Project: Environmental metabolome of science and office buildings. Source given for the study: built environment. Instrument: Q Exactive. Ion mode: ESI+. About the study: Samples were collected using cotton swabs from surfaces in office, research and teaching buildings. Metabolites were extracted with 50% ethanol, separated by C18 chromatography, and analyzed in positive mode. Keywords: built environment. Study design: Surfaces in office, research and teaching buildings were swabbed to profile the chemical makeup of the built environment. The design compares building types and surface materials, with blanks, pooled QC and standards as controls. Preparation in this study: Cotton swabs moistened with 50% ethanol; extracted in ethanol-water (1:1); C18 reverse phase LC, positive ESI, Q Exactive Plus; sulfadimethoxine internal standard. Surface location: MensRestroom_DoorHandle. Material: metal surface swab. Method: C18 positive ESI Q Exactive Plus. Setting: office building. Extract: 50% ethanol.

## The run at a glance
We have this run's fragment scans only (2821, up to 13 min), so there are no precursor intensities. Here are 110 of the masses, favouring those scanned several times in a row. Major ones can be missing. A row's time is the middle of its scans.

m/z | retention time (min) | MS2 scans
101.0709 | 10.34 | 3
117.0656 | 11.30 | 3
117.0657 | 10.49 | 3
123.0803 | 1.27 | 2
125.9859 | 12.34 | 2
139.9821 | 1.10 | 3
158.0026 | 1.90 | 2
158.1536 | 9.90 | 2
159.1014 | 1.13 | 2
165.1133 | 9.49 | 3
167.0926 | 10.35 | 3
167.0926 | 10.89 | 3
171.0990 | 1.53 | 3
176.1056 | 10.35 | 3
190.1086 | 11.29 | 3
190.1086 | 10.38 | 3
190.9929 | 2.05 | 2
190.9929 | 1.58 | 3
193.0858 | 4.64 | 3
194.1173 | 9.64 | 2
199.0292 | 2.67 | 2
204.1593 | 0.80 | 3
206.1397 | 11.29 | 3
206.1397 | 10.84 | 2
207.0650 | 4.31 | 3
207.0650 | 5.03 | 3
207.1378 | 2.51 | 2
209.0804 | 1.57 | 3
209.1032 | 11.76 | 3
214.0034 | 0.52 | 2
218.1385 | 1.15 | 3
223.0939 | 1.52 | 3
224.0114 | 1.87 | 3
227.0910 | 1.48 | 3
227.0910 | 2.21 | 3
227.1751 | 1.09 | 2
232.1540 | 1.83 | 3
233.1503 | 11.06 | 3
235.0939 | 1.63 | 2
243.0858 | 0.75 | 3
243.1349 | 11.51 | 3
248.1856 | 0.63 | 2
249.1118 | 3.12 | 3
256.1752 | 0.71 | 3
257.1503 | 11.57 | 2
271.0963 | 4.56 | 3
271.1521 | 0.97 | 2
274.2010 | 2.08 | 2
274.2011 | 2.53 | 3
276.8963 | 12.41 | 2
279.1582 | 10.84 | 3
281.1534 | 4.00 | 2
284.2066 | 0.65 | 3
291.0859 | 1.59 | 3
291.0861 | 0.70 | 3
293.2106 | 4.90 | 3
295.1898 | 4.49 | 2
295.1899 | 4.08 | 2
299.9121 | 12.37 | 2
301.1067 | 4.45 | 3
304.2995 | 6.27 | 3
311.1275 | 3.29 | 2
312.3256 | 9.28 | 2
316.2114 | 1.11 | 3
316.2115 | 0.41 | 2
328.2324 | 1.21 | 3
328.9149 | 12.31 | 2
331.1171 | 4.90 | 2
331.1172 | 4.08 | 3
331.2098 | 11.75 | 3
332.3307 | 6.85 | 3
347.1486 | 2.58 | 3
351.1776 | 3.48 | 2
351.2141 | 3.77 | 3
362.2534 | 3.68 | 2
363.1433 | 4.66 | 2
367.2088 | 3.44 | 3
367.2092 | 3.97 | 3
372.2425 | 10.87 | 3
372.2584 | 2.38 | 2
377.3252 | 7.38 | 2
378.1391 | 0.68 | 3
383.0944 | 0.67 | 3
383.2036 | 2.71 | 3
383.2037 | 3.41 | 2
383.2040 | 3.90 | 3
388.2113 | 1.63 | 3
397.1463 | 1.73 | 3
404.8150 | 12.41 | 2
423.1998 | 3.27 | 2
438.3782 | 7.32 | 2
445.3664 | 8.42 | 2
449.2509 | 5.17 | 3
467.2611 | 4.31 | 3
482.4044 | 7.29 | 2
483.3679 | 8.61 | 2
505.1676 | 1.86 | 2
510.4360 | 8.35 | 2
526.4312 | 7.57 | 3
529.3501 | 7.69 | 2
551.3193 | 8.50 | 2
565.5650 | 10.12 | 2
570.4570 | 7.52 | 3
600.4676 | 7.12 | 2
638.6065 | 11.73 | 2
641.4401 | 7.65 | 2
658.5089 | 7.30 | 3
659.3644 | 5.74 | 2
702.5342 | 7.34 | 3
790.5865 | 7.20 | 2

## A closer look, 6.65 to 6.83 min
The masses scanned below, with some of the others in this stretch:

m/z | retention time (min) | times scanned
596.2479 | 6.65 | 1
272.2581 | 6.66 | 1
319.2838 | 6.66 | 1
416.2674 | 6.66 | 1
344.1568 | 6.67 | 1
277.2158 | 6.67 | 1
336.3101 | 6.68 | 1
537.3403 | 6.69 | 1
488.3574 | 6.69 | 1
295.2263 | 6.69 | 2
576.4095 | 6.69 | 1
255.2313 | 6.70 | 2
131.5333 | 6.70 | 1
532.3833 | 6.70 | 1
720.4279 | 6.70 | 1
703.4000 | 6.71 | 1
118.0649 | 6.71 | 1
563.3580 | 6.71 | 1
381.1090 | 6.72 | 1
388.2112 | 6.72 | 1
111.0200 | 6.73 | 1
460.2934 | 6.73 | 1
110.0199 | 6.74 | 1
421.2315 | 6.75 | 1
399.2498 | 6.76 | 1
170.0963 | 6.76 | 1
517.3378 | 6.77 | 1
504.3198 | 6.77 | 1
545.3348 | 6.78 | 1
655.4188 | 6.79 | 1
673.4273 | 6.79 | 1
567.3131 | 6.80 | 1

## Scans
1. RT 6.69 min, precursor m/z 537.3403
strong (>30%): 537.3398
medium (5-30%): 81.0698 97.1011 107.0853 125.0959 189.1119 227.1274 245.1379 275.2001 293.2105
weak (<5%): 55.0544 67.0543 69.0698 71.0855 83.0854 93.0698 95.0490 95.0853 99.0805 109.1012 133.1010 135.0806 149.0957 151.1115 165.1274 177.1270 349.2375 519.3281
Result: Tentatively CC(C)(C)CC(C)(C)c1ccc(OCCOCCOCCOCCOCCOCCOCCO)cc1 (C28H50O8, [M+Na]+). This ion alone may not settle the call. Estimated probability 0.66.

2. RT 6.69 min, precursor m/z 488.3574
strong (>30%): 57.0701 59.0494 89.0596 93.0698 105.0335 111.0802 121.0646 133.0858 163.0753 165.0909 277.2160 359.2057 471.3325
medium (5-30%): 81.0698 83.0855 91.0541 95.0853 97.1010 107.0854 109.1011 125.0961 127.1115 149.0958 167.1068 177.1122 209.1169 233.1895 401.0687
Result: Tentatively CC(C)(C)CC(C)(C)c1ccc(OCCOCCOCCOCCOCCOCCO)cc1 (C26H46O7, [M+NH4]+). Estimated probability 0.70.
Possible structures for C26H46O7 [M+NH4]+ (probability): CC(C)(C)CC(C)(C)c1ccc(OCCOCCOCCOCCOCCOCCO)cc1: 0.70; other: 0.30

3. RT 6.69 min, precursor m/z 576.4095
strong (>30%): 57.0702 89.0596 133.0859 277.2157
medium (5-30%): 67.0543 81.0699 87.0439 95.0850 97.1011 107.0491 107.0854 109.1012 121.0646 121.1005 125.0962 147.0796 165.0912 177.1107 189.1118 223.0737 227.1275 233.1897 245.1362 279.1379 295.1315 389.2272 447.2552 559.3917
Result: [M+NH4]+ of C30H54O9; a weak lead is Anapoe-X-114, CC(C)(C)CC(C)(C)c1ccc(OCCOCCOCCOCCOCCOCCOCCOCCO)cc1 or something close to it. Estimated probability 0.51.
Possible structures for C30H54O9 [M+NH4]+ (probability): Anapoe-X-114, CC(C)(C)CC(C)(C)c1ccc(OCCOCCOCCOCCOCCOCCOCCOCCO)cc1: 0.41; CCCCCCCCc1ccc(OCCOCCOCCOCCOCCOCCOCCOCCO)cc1: 0.09; other: 0.50

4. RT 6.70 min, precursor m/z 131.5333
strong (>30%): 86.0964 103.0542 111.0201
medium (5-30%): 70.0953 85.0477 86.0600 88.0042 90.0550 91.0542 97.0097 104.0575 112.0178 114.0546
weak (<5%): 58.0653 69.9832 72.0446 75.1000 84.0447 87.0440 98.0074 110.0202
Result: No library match. Formula: undetermined.

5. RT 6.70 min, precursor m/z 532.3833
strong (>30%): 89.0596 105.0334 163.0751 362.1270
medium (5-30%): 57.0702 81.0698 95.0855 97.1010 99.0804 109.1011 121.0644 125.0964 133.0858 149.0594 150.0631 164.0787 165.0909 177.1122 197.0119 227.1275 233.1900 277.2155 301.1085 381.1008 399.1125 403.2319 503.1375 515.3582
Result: Elutes with scan 1, and together they fit one molecule, C28H50O8, as [M+Na]+ there and [M+NH4]+ here. Likely CC(C)(C)CC(C)(C)c1ccc(OCCOCCOCCOCCOCCOCCOCCO)cc1 (C28H50O8, [M+NH4]+). A better scan would help confirm this. Estimated probability 0.70.
Possible structures for C28H50O8 [M+NH4]+ (probability): CC(C)(C)CC(C)(C)c1ccc(OCCOCCOCCOCCOCCOCCOCCO)cc1: 0.70; other: 0.30

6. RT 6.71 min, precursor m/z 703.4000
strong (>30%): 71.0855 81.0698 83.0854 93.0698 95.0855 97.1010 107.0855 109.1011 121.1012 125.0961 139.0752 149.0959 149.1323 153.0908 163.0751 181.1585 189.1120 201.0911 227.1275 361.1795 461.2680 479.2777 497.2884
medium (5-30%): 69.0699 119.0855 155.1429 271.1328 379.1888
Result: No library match. Ranked ion formulas (unconfirmed): C46H55O6+ 0.09. By mass alone: 139.0752 C8H11O2+, 125.0961 C8H13O+, 107.0855 C8H11+, 95.0855 C7H11+, 71.0855 C5H11+.

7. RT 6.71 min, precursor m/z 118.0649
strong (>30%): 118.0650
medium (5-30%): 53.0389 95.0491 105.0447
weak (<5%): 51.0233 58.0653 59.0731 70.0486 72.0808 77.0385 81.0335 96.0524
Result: Best ion formula, uncertain: C8H8N+.

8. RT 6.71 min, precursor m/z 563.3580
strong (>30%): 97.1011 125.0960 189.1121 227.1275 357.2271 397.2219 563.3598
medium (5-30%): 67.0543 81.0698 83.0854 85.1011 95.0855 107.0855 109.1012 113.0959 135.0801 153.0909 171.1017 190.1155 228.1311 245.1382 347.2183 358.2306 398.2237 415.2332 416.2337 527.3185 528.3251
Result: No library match. Formula: undetermined. By mass alone: 125.0960 C8H13O+, 113.0959 C7H13O+, 107.0855 C8H11+, 97.1011 C7H13+, 83.0854 C6H11+.

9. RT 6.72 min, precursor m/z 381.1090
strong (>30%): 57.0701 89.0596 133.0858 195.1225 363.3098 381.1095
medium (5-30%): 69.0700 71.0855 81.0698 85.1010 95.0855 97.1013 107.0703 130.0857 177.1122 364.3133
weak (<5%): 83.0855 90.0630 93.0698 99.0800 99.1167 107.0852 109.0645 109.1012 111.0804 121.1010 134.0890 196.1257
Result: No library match. Formula: undetermined. By mass alone: 133.0858 C6H13O3+, 89.0596 C4H9O2+, 85.1010 C6H13+, 71.0855 C5H11+, 57.0701 C4H9+. Commonly read as 133.0858 (polyethylene glycol unit), 89.0596 (polyethylene glycol unit), though other structures fit.

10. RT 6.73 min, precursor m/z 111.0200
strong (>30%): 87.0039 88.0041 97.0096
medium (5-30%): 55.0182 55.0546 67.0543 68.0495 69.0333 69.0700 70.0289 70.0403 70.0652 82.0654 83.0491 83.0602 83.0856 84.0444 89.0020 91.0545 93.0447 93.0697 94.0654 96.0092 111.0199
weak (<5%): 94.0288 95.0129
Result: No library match. Formula: undetermined. By mass alone: 55.0182 C3H3O+.

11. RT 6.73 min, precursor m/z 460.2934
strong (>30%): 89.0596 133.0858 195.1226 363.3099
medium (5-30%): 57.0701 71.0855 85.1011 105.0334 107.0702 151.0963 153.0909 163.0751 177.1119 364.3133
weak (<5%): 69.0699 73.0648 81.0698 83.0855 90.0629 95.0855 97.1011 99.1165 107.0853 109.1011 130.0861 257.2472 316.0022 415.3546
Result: Assigned ions: 363.3099 C20H43O5+, 89.0596 C4H9O2+. [M+NH4]+ of C20H42O8S; a weak lead is CCCCCCCCCCCCOCCOCCOCCOCCOS(=O)(=O)O or something close to it. Estimated probability 0.56.

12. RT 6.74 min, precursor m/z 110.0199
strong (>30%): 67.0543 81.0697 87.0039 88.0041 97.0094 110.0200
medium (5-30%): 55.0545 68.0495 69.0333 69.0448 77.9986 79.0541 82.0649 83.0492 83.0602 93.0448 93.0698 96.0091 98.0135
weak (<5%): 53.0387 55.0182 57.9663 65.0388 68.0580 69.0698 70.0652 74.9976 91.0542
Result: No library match. Formula: undetermined.

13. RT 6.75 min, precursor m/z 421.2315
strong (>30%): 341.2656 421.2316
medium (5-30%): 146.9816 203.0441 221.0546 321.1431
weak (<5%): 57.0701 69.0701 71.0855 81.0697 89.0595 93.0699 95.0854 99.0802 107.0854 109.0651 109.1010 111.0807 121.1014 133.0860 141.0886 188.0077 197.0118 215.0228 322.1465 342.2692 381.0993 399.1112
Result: Assigned ions: 341.2656 C18H38NaO4+, 321.1431 C12H27NaO6P+. Likely Tri(butoxyethyl)phosphate, CCCCOCCOP(=O)(OCCOCCCC)OCCOCCCC (C18H39O7P, [M+Na]+). Estimated probability 0.86. Likely class: Organic phosphoric acids and derivatives.
Possible structures for C18H39O7P [M+Na]+ (probability): Tri(butoxyethyl)phosphate, CCCCOCCOP(=O)(OCCOCCCC)OCCOCCCC: 0.86; other: 0.14

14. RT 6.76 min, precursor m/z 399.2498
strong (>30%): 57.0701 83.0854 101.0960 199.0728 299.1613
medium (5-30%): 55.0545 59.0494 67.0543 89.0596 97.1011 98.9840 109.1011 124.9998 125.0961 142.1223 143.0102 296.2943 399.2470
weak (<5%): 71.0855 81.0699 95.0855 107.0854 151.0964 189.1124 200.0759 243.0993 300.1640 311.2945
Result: Fragments: 299.1613 C12H28O6P+, 199.0728 C6H16O5P+, 101.0960 C6H13O+, 83.0854 C6H11+, 57.0701 C4H9+, 55.0545 C4H7+. Likely Tri(butoxyethyl)phosphate, CCCCOCCOP(=O)(OCCOCCCC)OCCOCCCC (C18H39O7P, [M+H]+). Estimated probability 0.78.
Possible structures for C18H39O7P [M+H]+ (probability): Tri(butoxyethyl)phosphate, CCCCOCCOP(=O)(OCCOCCCC)OCCOCCCC: 0.78; other: 0.22

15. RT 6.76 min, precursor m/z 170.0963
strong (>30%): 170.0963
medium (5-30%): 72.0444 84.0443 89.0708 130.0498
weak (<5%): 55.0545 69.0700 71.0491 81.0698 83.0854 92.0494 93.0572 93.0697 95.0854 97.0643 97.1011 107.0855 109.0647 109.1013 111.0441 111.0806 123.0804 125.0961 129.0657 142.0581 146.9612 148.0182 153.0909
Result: Composition C12H12N+; not identified further.

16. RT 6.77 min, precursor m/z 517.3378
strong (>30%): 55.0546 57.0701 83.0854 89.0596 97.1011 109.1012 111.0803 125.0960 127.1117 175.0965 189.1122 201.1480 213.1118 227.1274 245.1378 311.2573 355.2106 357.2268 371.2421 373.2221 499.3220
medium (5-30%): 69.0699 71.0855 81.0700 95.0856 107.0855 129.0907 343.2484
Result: Best ion formula, uncertain: C27H49O9+.

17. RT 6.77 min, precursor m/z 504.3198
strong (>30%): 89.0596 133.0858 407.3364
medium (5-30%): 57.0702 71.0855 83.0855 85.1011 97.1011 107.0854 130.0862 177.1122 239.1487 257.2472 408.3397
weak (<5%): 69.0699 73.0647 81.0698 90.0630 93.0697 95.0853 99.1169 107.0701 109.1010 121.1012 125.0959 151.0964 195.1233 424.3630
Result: Likely C12-alkyl-5-ethoxy-sulfate, CCCCCCCCCCCCOCCOCCOCCOCCOCCOS(=O)(=O)O or a close isomer (C22H46O9S, [M+NH4]+). Estimated probability 0.72.

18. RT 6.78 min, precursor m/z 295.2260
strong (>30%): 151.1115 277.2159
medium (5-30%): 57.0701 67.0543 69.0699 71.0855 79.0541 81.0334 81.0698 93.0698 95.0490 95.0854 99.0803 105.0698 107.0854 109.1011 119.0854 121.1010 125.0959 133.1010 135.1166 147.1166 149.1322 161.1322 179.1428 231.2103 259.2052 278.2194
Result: C18H31O3+; most likely C18H30O3 as [M+H]+. No structure assigned. Estimated probability 0.99.

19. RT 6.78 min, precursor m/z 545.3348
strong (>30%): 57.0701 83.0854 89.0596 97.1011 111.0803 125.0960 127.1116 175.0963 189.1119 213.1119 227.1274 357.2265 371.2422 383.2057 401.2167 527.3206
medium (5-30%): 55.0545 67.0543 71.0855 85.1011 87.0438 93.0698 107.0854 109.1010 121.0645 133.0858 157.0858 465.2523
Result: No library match. Formula: undetermined. By mass alone: 125.0960 C8H13O+, 97.1011 C7H13+, 89.0596 C4H9O2+, 83.0854 C6H11+, 57.0701 C4H9+. Commonly read as 89.0596 (polyethylene glycol unit), though other structures fit.

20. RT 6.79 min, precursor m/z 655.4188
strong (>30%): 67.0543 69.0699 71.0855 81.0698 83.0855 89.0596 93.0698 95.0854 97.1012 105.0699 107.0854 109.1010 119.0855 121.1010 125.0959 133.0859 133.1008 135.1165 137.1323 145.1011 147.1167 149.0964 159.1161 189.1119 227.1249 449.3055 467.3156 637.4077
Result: Fragment formulas: 467.3156 C30H43O4+, 109.1010 C8H13+, 107.0854 C8H11+, 95.0854 C7H11+. Best ion formula, uncertain: C39H59O8+. Estimated probability 0.56.

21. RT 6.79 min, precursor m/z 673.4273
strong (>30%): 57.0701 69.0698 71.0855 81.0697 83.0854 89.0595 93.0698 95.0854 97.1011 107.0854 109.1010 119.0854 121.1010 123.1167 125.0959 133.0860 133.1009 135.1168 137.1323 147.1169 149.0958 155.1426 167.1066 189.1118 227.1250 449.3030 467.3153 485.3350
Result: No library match. Formula: undetermined. By mass alone: 109.1010 C8H13+, 107.0854 C8H11+, 95.0854 C7H11+, 89.0595 C4H9O2+, 81.0697 C6H9+. Commonly read as 89.0595 (polyethylene glycol unit), though other structures fit.

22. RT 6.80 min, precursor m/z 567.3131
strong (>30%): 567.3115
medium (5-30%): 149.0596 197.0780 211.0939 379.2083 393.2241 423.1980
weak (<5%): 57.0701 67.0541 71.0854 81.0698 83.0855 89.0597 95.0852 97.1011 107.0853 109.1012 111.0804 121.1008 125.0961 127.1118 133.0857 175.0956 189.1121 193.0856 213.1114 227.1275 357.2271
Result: Best ion formula, uncertain: C28H48NaO10+.

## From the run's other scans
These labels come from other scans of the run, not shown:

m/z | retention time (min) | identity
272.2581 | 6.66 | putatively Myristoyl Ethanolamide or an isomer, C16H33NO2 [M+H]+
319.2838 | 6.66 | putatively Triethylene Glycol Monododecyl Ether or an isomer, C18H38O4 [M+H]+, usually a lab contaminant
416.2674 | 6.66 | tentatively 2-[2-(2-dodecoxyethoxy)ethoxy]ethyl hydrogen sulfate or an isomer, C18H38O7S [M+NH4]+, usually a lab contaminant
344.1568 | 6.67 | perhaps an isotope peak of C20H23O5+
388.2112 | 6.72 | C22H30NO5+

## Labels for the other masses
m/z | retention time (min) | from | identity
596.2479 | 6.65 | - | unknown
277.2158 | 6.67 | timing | probably [M+H-H2O]+ of the molecule that gives 295.2263 (C18H30O3)
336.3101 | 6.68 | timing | probably [M+NH4]+ of the molecule that gives 319.2838 (putatively Triethylene Glycol Monododecyl Ether or an isomer), usually a lab contaminant
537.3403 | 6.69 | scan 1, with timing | probably [M+Na]+ of the molecule that gives 532.3833 (C28H50O8), usually a lab contaminant
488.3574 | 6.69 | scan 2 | tentatively CC(C)(C)CC(C)(C)c1ccc(OCCOCCOCCOCCOCCOCCO)cc1, C26H46O7 [M+NH4]+, usually a lab contaminant
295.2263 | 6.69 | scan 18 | probably C18H30O3 [M+H]+
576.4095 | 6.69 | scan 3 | tentatively Anapoe-X-114 or an isomer, C30H54O9 [M+NH4]+, usually a lab contaminant
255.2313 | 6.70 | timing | probably [M+H-NH3]+ of the molecule that gives 272.2581 (putatively Myristoyl Ethanolamide or an isomer)
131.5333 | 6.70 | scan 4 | unknown
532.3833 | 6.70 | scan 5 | likely CC(C)(C)CC(C)(C)c1ccc(OCCOCCOCCOCCOCCOCCOCCO)cc1, C28H50O8 [M+NH4]+, usually a lab contaminant
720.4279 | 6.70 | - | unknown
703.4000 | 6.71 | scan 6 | unknown
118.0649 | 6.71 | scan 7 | tentatively C8H8N+
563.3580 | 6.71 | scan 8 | unknown
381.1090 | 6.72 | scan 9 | unknown
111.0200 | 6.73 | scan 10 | unknown
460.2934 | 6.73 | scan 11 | tentatively CCCCCCCCCCCCOCCOCCOCCOCCOS(=O)(=O)O or an isomer, C20H42O8S [M+NH4]+, usually a lab contaminant
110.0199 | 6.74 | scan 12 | unknown
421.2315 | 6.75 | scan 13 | likely Tri(butoxyethyl)phosphate, C18H39O7P [M+Na]+, usually a lab contaminant
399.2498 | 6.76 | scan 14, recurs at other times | likely Tri(butoxyethyl)phosphate, C18H39O7P [M+H]+, usually a lab contaminant (perhaps background, or a peak's tail)
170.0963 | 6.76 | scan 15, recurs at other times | probably C12H12N+ (perhaps background, or a peak's tail)
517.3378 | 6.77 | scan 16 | tentatively C27H49O9+
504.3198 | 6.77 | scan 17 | likely C12-alkyl-5-ethoxy-sulfate or an isomer, C22H46O9S [M+NH4]+, usually a lab contaminant
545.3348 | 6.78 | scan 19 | unknown
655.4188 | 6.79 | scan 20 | tentatively C39H59O8+
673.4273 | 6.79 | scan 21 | unknown
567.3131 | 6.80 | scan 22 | tentatively C28H48NaO10+

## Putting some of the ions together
- At 6.66 min, 2 masses probably come from one molecule, putatively Myristoyl Ethanolamide or an isomer (C16H33NO2): 272.2581 [M+H]+ and 255.2313 [M+H-NH3]+.
- At 6.66 min, 2 masses probably come from one molecule, putatively Triethylene Glycol Monododecyl Ether or an isomer (C18H38O4), usually a lab contaminant: 319.2838 [M+H]+ and 336.3101 [M+NH4]+.
- At 6.69 min, 2 masses probably come from one molecule, C18H30O3: 295.2263 [M+H]+ and 277.2158 [M+H-H2O]+.
- At 6.70 min, 2 masses probably come from one molecule, likely CC(C)(C)CC(C)(C)c1ccc(OCCOCCOCCOCCOCCOCCOCCO)cc1 (C28H50O8), usually a lab contaminant: 532.3833 [M+NH4]+ and 537.3403 [M+Na]+.